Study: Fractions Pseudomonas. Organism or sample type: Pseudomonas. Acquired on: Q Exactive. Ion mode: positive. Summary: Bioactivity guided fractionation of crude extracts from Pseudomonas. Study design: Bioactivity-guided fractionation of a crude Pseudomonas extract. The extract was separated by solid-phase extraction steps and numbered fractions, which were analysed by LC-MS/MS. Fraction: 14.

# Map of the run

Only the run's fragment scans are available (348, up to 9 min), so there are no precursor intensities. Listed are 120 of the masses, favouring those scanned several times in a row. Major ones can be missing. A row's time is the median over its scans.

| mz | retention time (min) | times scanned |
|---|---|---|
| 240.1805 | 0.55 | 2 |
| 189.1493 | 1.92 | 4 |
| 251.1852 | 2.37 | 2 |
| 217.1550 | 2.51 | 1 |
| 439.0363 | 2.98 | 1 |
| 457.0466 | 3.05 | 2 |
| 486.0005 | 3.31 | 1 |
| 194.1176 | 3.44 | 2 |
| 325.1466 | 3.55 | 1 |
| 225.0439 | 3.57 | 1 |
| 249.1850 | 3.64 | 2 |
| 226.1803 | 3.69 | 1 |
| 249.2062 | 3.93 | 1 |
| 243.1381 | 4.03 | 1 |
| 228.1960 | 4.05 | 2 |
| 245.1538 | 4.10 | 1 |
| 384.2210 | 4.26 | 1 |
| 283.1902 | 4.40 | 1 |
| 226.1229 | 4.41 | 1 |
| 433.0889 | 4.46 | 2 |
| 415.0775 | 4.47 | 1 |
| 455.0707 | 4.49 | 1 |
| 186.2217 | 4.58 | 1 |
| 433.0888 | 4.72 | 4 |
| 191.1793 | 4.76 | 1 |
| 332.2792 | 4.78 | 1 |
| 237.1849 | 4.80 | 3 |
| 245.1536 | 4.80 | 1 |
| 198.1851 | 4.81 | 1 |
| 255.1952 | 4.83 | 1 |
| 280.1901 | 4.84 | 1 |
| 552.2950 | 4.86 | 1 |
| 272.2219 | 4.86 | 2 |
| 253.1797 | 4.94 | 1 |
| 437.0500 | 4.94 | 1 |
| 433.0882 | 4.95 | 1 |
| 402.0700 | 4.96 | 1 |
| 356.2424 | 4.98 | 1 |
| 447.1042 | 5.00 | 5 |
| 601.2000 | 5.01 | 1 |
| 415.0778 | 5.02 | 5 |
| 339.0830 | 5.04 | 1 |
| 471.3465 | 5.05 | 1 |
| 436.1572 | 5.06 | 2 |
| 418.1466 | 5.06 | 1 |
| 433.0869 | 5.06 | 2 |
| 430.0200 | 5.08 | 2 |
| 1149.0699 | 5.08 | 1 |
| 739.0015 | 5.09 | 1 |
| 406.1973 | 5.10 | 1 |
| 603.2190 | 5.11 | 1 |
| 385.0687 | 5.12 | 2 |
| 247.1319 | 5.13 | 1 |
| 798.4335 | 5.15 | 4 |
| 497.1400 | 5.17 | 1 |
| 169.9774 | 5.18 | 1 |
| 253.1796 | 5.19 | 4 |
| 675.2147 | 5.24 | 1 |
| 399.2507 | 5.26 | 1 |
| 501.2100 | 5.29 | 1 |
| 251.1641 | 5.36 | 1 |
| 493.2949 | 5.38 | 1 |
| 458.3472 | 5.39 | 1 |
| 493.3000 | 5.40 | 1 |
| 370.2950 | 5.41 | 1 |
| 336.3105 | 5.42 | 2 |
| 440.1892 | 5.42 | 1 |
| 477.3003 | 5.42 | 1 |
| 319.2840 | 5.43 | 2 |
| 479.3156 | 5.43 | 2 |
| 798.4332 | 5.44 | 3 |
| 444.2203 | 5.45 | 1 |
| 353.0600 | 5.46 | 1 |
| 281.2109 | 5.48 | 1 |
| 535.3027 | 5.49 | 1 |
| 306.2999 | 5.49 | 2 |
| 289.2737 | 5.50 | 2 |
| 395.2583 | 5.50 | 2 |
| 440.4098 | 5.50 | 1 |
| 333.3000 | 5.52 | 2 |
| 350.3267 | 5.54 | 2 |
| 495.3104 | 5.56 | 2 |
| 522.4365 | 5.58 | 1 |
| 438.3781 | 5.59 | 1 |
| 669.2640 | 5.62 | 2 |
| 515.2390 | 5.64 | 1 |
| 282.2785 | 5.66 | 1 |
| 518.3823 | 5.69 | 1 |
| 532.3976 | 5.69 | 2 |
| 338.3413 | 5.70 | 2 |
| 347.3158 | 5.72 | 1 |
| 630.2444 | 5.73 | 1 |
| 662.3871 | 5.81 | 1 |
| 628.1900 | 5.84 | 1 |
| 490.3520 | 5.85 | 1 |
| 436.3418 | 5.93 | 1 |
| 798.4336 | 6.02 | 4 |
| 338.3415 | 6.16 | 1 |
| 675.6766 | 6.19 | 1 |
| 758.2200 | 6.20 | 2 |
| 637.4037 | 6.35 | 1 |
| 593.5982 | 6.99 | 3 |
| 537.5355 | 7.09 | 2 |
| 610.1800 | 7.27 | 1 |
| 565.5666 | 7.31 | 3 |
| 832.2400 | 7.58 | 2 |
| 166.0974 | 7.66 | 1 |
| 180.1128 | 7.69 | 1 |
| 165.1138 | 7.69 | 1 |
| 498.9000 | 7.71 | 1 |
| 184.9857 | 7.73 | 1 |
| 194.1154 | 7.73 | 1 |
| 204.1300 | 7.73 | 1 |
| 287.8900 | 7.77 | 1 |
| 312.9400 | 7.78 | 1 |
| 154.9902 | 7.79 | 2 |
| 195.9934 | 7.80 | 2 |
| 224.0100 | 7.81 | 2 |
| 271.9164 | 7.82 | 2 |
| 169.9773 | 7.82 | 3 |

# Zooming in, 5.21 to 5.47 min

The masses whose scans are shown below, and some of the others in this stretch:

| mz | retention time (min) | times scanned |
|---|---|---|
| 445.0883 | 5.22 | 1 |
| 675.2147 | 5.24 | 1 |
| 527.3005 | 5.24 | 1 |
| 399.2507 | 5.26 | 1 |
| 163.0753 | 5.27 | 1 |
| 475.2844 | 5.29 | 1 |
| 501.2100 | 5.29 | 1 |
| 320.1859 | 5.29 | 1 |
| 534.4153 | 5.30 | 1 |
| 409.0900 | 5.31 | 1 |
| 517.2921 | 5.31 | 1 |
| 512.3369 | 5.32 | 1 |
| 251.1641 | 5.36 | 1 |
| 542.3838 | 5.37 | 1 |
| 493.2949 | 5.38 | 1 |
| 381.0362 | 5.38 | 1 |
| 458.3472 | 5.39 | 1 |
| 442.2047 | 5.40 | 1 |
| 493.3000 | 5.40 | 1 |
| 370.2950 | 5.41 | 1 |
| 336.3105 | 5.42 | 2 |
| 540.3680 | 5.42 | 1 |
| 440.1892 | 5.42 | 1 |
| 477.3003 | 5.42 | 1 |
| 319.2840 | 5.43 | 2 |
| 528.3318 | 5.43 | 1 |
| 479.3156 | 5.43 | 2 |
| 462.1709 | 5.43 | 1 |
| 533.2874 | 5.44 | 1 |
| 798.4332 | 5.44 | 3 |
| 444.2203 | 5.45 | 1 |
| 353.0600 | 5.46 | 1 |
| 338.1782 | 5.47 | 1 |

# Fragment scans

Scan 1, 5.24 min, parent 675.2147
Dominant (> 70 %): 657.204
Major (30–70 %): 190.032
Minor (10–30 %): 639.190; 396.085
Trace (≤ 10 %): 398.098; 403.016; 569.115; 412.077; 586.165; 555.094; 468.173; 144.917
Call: Formula candidates: C28H34F3N4O12+, score 0.50. Precursor loses H2O to 657.204.

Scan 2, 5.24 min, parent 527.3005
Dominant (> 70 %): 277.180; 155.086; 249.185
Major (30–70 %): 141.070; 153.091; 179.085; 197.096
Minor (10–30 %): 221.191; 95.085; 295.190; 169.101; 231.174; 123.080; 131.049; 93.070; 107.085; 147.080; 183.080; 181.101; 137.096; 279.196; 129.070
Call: Ion formula probably C31H43O7+.
Fragment ions: 93.070 = C7H9+ | 95.085 = C7H11+ | 107.085 = C8H11+ | 123.080 = C8H11O+ | 129.070 = C10H9+ | 131.049 = C9H7O+ | 137.096 = C9H13O+ | 141.070 = C11H9+ | 147.080 = C10H11O+ | 153.091 = C9H13O2+ | 155.086 = C12H11+ | 169.101 = C13H13+ | 179.085 = C14H11+ | 181.101 = C14H13+ | 183.080 = C13H11O+ | 197.096 = C14H13O+ | 221.191 = C15H25O+ | 231.174 = C16H23O+ | 249.185 = C16H25O2+ | 277.180 = C17H25O3+ | 279.196 = C17H27O3+ | 295.190 = C17H27O4+

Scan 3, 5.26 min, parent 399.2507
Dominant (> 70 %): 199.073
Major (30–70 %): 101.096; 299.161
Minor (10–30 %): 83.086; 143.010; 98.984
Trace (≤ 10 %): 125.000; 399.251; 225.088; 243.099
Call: [M+H]+, C18H39O7P, CCCCOCCOP(=O)(OCCOCCCC)OCCOCCCC, Tri(butoxyethyl)phosphate [level 2]. Compound class: Organic acids and derivatives > Organic phosphoric acids and derivatives.
Fragment ions: 83.086 = C6H11+ | 98.984 = H4O4P+ | 101.096 = C6H13O+ (*CCOCCCC) | 125.000 = C2H6O4P+ | 143.010 = C2H8O5P+ | 199.073 = C6H16O5P+ | 225.088 = C8H18O5P+ | 243.099 = C8H20O6P+ | 299.161 = C12H28O6P+ (*OP(=O)(OCCOCCCC)OCCOCCCC) | 399.251 = C18H40O7P+ precursor

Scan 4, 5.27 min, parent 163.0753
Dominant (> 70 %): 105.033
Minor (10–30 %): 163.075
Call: C10H11O2+; most likely C10H10O2 as [M+H]+. No structure assigned.
Fragment ions: 105.033 = C7H5O+ | 163.075 = C10H11O2+ precursor
Chance of each structure for C10H10O2 [M+H]+: Allyl benzoate, C=CCOC(=O)c1ccccc1: 36% | Benzoylacetone, CC(=O)CC(=O)c1ccccc1: 20% | 1-(7-methoxycyclohepta-1,3,4,6-tetraen-1-yl)ethanone, COC1=CC=C=CC=C1C(C)=O: 15% | not listed: 29%

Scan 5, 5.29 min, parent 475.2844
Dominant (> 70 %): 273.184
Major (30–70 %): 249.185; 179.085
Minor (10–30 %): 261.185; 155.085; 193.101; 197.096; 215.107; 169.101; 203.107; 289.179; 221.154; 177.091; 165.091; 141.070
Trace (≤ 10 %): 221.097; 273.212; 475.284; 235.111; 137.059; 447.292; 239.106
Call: Ion formula probably C31H39O4+. This ion alone may not settle the call.
Fragment ions: 137.059 = C8H9O2+ | 141.070 = C11H9+ | 155.085 = C12H11+ | 165.091 = C10H13O2+ | 169.101 = C13H13+ | 177.091 = C11H13O2+ | 179.085 = C14H11+ | 193.101 = C15H13+ | 197.096 = C14H13O+ | 203.107 = C13H15O2+ | 215.107 = C14H15O2+ | 221.097 = C16H13O+ | 221.154 = C14H21O2+ | 235.111 = C17H15O+ | 249.185 = C16H25O2+ | 261.185 = C17H25O2+ | 273.184 = C18H25O2+ | 289.179 = C18H25O3+ | 475.284 = C31H39O4+ precursor

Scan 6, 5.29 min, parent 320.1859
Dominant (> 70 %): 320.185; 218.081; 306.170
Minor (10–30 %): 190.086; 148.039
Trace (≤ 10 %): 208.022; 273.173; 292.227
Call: Ion formula probably C18H26NO4+.
Fragment ions: 148.039 = C8H6NO2+ | 190.086 = C11H12NO2+ | 218.081 = C12H12NO3+ | 306.170 = C17H24NO4+ | 320.185 = C18H26NO4+ precursor

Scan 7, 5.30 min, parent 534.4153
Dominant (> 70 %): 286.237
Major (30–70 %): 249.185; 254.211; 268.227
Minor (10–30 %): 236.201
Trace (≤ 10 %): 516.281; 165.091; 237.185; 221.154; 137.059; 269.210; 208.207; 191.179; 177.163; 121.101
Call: Ion formula probably C32H56NO5+.
Fragment ions: 165.091 = C10H13O2+ | 236.201 = C15H26NO+ | 249.185 = C16H25O2+ | 254.211 = C15H28NO2+ | 268.227 = C16H30NO2+ | 286.237 = C16H32NO3+

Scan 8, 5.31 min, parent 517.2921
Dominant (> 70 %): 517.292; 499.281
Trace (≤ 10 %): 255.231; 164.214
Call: Ion formula probably C31H42NaO5+. This ion alone may not settle the call.
Fragment ions: 499.281 = C31H40NaO4+ | 517.292 = C31H42NaO5+ precursor

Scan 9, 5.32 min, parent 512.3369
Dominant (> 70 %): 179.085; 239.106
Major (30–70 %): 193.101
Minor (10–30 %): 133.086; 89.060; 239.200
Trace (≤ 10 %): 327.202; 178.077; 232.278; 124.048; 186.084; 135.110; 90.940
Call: C31H46NO5+; most likely C31H42O5 as [M+NH4]+. No structure assigned.
Fragment ions: 179.085 = C14H11+ | 193.101 = C15H13+ | 239.106 = C16H15O2+ | 239.200 = C15H27O2+

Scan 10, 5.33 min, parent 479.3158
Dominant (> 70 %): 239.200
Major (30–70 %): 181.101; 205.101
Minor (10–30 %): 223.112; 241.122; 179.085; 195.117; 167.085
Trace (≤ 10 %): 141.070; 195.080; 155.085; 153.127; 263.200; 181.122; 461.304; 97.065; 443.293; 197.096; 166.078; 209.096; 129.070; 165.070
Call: Ion formula probably C31H43O4+.
Fragment ions: 97.065 = C6H9O+ | 141.070 = C11H9+ | 153.127 = C10H17O+ | 155.085 = C12H11+ | 167.085 = C13H11+ | 179.085 = C14H11+ | 181.101 = C14H13+ | 181.122 = C11H17O2+ | 195.080 = C14H11O+ | 195.117 = C15H15+ | 205.101 = C16H13+ | 223.112 = C16H15O+ | 239.200 = C15H27O2+ | 241.122 = C16H17O2+ | 263.200 = C17H27O2+ | 461.304 = C31H41O3+

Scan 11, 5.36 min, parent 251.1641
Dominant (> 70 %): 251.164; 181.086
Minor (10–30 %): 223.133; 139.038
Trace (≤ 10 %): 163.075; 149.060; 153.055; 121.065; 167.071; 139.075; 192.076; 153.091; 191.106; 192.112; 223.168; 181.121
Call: The ion is C15H23O3+.
Fragment ions: 139.038 = C7H7O3+ | 149.060 = C9H9O2+ | 153.055 = C8H9O3+ | 163.075 = C10H11O2+ | 181.086 = C10H13O3+ | 223.133 = C13H19O3+ | 251.164 = C15H23O3+ precursor

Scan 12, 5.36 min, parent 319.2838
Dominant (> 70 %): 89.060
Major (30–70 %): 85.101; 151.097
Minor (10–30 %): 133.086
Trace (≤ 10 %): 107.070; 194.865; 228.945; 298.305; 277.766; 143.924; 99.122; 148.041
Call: Formula C18H38O4, ion [M+H]+. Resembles Triethylene Glycol Monododecyl Ether (C(CCCCCCC)CCCCOCCOCCOCCO) but not peak for peak; possibly an isomer. The spectrum does not place double bonds or branches.
Fragment ions: 85.101 = C6H13+ | 107.070 = C4H11O3+ | 151.097 = C6H15O4+

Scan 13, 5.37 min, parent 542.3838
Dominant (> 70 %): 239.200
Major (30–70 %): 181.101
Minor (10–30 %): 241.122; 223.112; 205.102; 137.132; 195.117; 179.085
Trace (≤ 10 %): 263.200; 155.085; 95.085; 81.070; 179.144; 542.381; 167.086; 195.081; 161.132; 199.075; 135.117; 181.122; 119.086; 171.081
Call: Ion formula probably C33H52NO5+.
Fragment ions: 81.070 = C6H9+ | 95.085 = C7H11+ | 137.132 = C10H17+ | 155.085 = C12H11+ | 167.086 = C13H11+ | 179.085 = C14H11+ | 179.144 = C12H19O+ | 181.101 = C14H13+ | 195.081 = C14H11O+ | 195.117 = C15H15+ | 205.102 = C16H13+ | 223.112 = C16H15O+ | 239.200 = C15H27O2+ | 241.122 = C16H17O2+ | 263.200 = C17H27O2+ | 542.381 = C33H52NO5+ precursor

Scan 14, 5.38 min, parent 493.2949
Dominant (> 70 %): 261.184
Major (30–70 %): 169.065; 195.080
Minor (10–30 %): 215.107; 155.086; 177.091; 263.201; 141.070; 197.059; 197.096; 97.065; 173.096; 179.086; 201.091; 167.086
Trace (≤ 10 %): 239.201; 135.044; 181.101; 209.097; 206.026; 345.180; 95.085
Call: Ion formula probably C31H41O5+. This scan alone may not settle the call.
Fragment ions: 95.085 = C7H11+ | 97.065 = C6H9O+ | 135.044 = C8H7O2+ | 141.070 = C11H9+ | 155.086 = C12H11+ | 167.086 = C13H11+ | 169.065 = C12H9O+ | 173.096 = C12H13O+ | 177.091 = C11H13O2+ | 179.086 = C14H11+ | 181.101 = C14H13+ | 195.080 = C14H11O+ | 197.059 = C13H9O2+ | 197.096 = C14H13O+ | 201.091 = C13H13O2+ | 209.097 = C15H13O+ | 215.107 = C14H15O2+ | 239.201 = C15H27O2+ | 261.184 = C17H25O2+ | 263.201 = C17H27O2+

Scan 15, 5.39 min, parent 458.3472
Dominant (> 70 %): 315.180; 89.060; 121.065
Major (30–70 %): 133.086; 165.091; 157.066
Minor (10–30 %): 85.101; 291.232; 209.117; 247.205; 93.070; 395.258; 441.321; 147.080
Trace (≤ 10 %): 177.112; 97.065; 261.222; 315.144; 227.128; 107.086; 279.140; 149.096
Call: C25H48NO6+; most likely C25H44O6 as [M+NH4]+. No structure assigned. Likely class: Benzene and substituted derivatives.
Fragment ions: 85.101 = C6H13+ | 93.070 = C7H9+ | 97.065 = C6H9O+ | 107.086 = C8H11+ | 121.065 = C8H9O+ | 147.080 = C10H11O+ | 149.096 = C10H13O+ | 157.066 = C11H9O+ | 165.091 = C10H13O2+ | 209.117 = C12H17O3+ | 227.128 = C12H19O4+ | 247.205 = C17H27O+ | 315.180 = C16H27O6+ | 441.321 = C25H45O6+
Chance of each structure for C25H44O6 [M+NH4]+: CCCCCCC(C)(C)c1ccc(OCCOCCOCCOCCOCCO)cc1: 28% | CCCCCCCCCc1ccc(OCCOCCOCCOCCOCCO)cc1: 14% | not listed: 58%

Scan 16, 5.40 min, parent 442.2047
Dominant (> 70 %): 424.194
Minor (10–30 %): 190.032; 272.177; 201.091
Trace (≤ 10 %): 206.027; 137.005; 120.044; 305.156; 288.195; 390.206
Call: Ion formula probably C25H32NO4S+. This ion alone may not settle the call.
Fragment ions: 120.044 = C7H6NO+ | 137.005 = C7H5OS+ | 190.032 = C10H8NOS+ | 201.091 = C13H13O2+ | 206.027 = C10H8NO2S+ | 272.177 = C18H24O2+• | 288.195 = C18H26NO2+ | 305.156 = C18H25O2S+ | 390.206 = C25H28NO3+ | 424.194 = C25H30NO3S+

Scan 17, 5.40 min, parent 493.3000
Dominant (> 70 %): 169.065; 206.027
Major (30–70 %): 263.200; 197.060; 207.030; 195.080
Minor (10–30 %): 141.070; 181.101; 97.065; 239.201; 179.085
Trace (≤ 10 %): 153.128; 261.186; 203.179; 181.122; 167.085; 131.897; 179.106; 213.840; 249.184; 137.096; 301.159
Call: Small ions: 153.128 C10H17O+, 141.070 C11H9+, 137.096 C9H13O+, 97.065 C6H9O+.

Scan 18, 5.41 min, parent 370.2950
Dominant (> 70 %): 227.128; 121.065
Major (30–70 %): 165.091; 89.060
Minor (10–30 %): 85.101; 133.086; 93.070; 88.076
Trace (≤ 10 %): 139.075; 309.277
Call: C21H40NO4+; most likely C21H36O4 as [M+NH4]+. No structure assigned. Likely class: Phenol ethers.
Fragment ions: 85.101 = C6H13+ | 93.070 = C7H9+ | 121.065 = C8H9O+ | 139.075 = C8H11O2+ | 165.091 = C10H13O2+ | 227.128 = C12H19O4+
Chance of each structure for C21H36O4 [M+NH4]+: CCCCCCC(C)(C)c1ccc(OCCOCCOCCO)cc1: 29% | not listed: 71%

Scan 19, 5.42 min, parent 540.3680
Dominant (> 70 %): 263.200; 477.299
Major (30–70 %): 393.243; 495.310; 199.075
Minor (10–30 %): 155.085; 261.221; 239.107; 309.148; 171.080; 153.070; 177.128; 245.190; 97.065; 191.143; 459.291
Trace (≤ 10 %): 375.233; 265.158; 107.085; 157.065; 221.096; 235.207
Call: Ion formula probably C33H50NO5+.
Fragment ions: 97.065 = C6H9O+ | 107.085 = C8H11+ | 153.070 = C12H9+ | 155.085 = C12H11+ | 157.065 = C11H9O+ | 171.080 = C12H11O+ | 177.128 = C12H17O+ | 191.143 = C13H19O+ | 199.075 = C13H11O2+ | 221.096 = C16H13O+ | 235.207 = C16H27O+ | 239.107 = C16H15O2+ | 245.190 = C17H25O+ | 261.221 = C18H29O+ | 263.200 = C17H27O2+ | 265.158 = C19H21O+ | 309.148 = C20H21O3+ | 393.243 = C26H33O3+ | 459.291 = C31H39O3+ | 477.299 = C31H41O4+ | 495.310 = C31H43O5+

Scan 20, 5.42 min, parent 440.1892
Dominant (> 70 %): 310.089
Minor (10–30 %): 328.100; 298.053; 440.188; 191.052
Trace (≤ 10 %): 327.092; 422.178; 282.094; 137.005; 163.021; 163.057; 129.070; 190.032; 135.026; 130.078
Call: Ion formula probably C25H30NO4S+.
Fragment ions: 137.005 = C7H5OS+ | 163.021 = C9H7OS+ | 191.052 = C11H11OS+ | 282.094 = C17H16NOS+ | 298.053 = C16H12NO3S+ | 310.089 = C18H16NO2S+ | 328.100 = C18H18NO3S+ | 422.178 = C25H28NO3S+ | 440.188 = C25H30NO4S+ precursor

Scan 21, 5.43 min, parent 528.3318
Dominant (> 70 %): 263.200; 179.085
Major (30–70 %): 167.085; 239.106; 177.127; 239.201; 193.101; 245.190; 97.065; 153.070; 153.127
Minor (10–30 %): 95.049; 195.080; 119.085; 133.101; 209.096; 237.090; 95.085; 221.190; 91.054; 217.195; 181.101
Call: C31H46NO6+; most likely C31H42O6 as [M+NH4]+. No structure assigned.
Fragment ions: 91.054 = C7H7+ | 95.049 = C6H7O+ | 95.085 = C7H11+ | 97.065 = C6H9O+ | 119.085 = C9H11+ | 133.101 = C10H13+ | 153.070 = C12H9+ | 153.127 = C10H17O+ | 167.085 = C13H11+ | 177.127 = C12H17O+ | 179.085 = C14H11+ | 181.101 = C14H13+ | 193.101 = C15H13+ | 195.080 = C14H11O+ | 209.096 = C15H13O+ | 217.195 = C16H25+ | 221.190 = C15H25O+ | 237.090 = C16H13O2+ | 239.106 = C16H15O2+ | 239.201 = C15H27O2+ | 245.190 = C17H25O+ | 263.200 = C17H27O2+

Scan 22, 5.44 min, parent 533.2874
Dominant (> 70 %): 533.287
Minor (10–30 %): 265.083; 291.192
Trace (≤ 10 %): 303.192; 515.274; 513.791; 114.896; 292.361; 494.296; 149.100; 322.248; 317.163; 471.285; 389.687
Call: Appears at about the same time as scan 21, and the two masses fit one molecule, C31H42O6, as [M+NH4]+ there and [M+Na]+ here. That would make the ion C31H42NaO6+.
Fragment ions: 265.083 = C15H14NaO3+ | 291.192 = C16H28NaO3+ | 303.192 = C17H28NaO3+ | 471.285 = C30H40NaO3+ | 533.287 = C31H42NaO6+ precursor
Chance of each structure for C31H42O6 [M+Na]+: Cc1ccc2oc(CC3(C(=O)OCC4(CO)CC(=CCC(CC(C)C)CC(C)C)C(=O)O4)CC3)cc2c1: 7% | Cc1ccc2oc3c(c2c1)CCC(C(=O)OCC1(CO)CC(=CCC(CC(C)C)CC(C)C)C(=O)O1)C3: 3% | not listed: 90%

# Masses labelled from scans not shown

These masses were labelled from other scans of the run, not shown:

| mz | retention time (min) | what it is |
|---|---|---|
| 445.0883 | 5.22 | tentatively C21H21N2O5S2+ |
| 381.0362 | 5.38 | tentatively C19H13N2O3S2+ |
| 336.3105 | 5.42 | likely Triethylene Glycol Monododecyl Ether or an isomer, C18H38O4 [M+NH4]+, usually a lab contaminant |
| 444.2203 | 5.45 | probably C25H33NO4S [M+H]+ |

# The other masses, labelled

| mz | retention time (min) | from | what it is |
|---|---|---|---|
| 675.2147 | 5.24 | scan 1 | unassigned |
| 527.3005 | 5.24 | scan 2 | tentatively C31H43O7+ |
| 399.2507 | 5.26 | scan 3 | putatively Tri(butoxyethyl)phosphate, C18H39O7P [M+H]+, usually a lab contaminant |
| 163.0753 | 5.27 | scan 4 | probably C10H10O2 [M+H]+ |
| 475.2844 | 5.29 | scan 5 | tentatively C31H39O4+ |
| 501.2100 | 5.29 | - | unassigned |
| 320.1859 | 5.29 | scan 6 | tentatively C18H26NO4+ |
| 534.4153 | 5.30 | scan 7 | tentatively C32H56NO5+ |
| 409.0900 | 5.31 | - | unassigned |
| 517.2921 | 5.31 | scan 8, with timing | probably [M+Na]+ of the molecule that gives 512.3369 (C31H42O5) |
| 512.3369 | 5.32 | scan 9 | probably C31H42O5 [M+NH4]+ |
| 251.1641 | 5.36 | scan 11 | C15H23O3+ |
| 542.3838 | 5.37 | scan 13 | tentatively C33H52NO5+ |
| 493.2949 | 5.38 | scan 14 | tentatively C31H41O5+ |
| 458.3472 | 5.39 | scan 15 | probably C25H44O6 [M+NH4]+ |
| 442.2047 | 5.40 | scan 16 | tentatively C25H32NO4S+ |
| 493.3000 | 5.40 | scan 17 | unassigned |
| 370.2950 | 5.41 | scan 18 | probably C21H36O4 [M+NH4]+ |
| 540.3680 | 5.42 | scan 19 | tentatively C33H50NO5+ |
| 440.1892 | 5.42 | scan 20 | tentatively C25H30NO4S+ |
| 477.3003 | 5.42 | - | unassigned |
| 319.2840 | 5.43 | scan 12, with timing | probably [M+H]+ of the molecule that gives 336.3105 (likely Triethylene Glycol Monododecyl Ether or an isomer), usually a lab contaminant |
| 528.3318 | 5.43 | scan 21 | probably C31H42O6 [M+NH4]+ |
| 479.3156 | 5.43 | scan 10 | tentatively C31H43O4+ |
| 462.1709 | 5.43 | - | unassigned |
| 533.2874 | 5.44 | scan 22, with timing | probably [M+Na]+ of the molecule that gives 528.3318 (C31H42O6) |
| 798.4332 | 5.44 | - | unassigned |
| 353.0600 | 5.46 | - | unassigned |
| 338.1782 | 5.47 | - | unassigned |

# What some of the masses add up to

- At 5.32 min, 2 masses probably come from one molecule, C31H42O5: 512.3369 [M+NH4]+ and 517.2921 [M+Na]+.
- At 5.42 min, 2 masses probably come from one molecule, likely Triethylene Glycol Monododecyl Ether or an isomer (C18H38O4), usually a lab contaminant: 336.3105 [M+NH4]+ and 319.2840 [M+H]+.
- At 5.43 min, 2 masses probably come from one molecule, C31H42O6: 528.3318 [M+NH4]+ and 533.2874 [M+Na]+.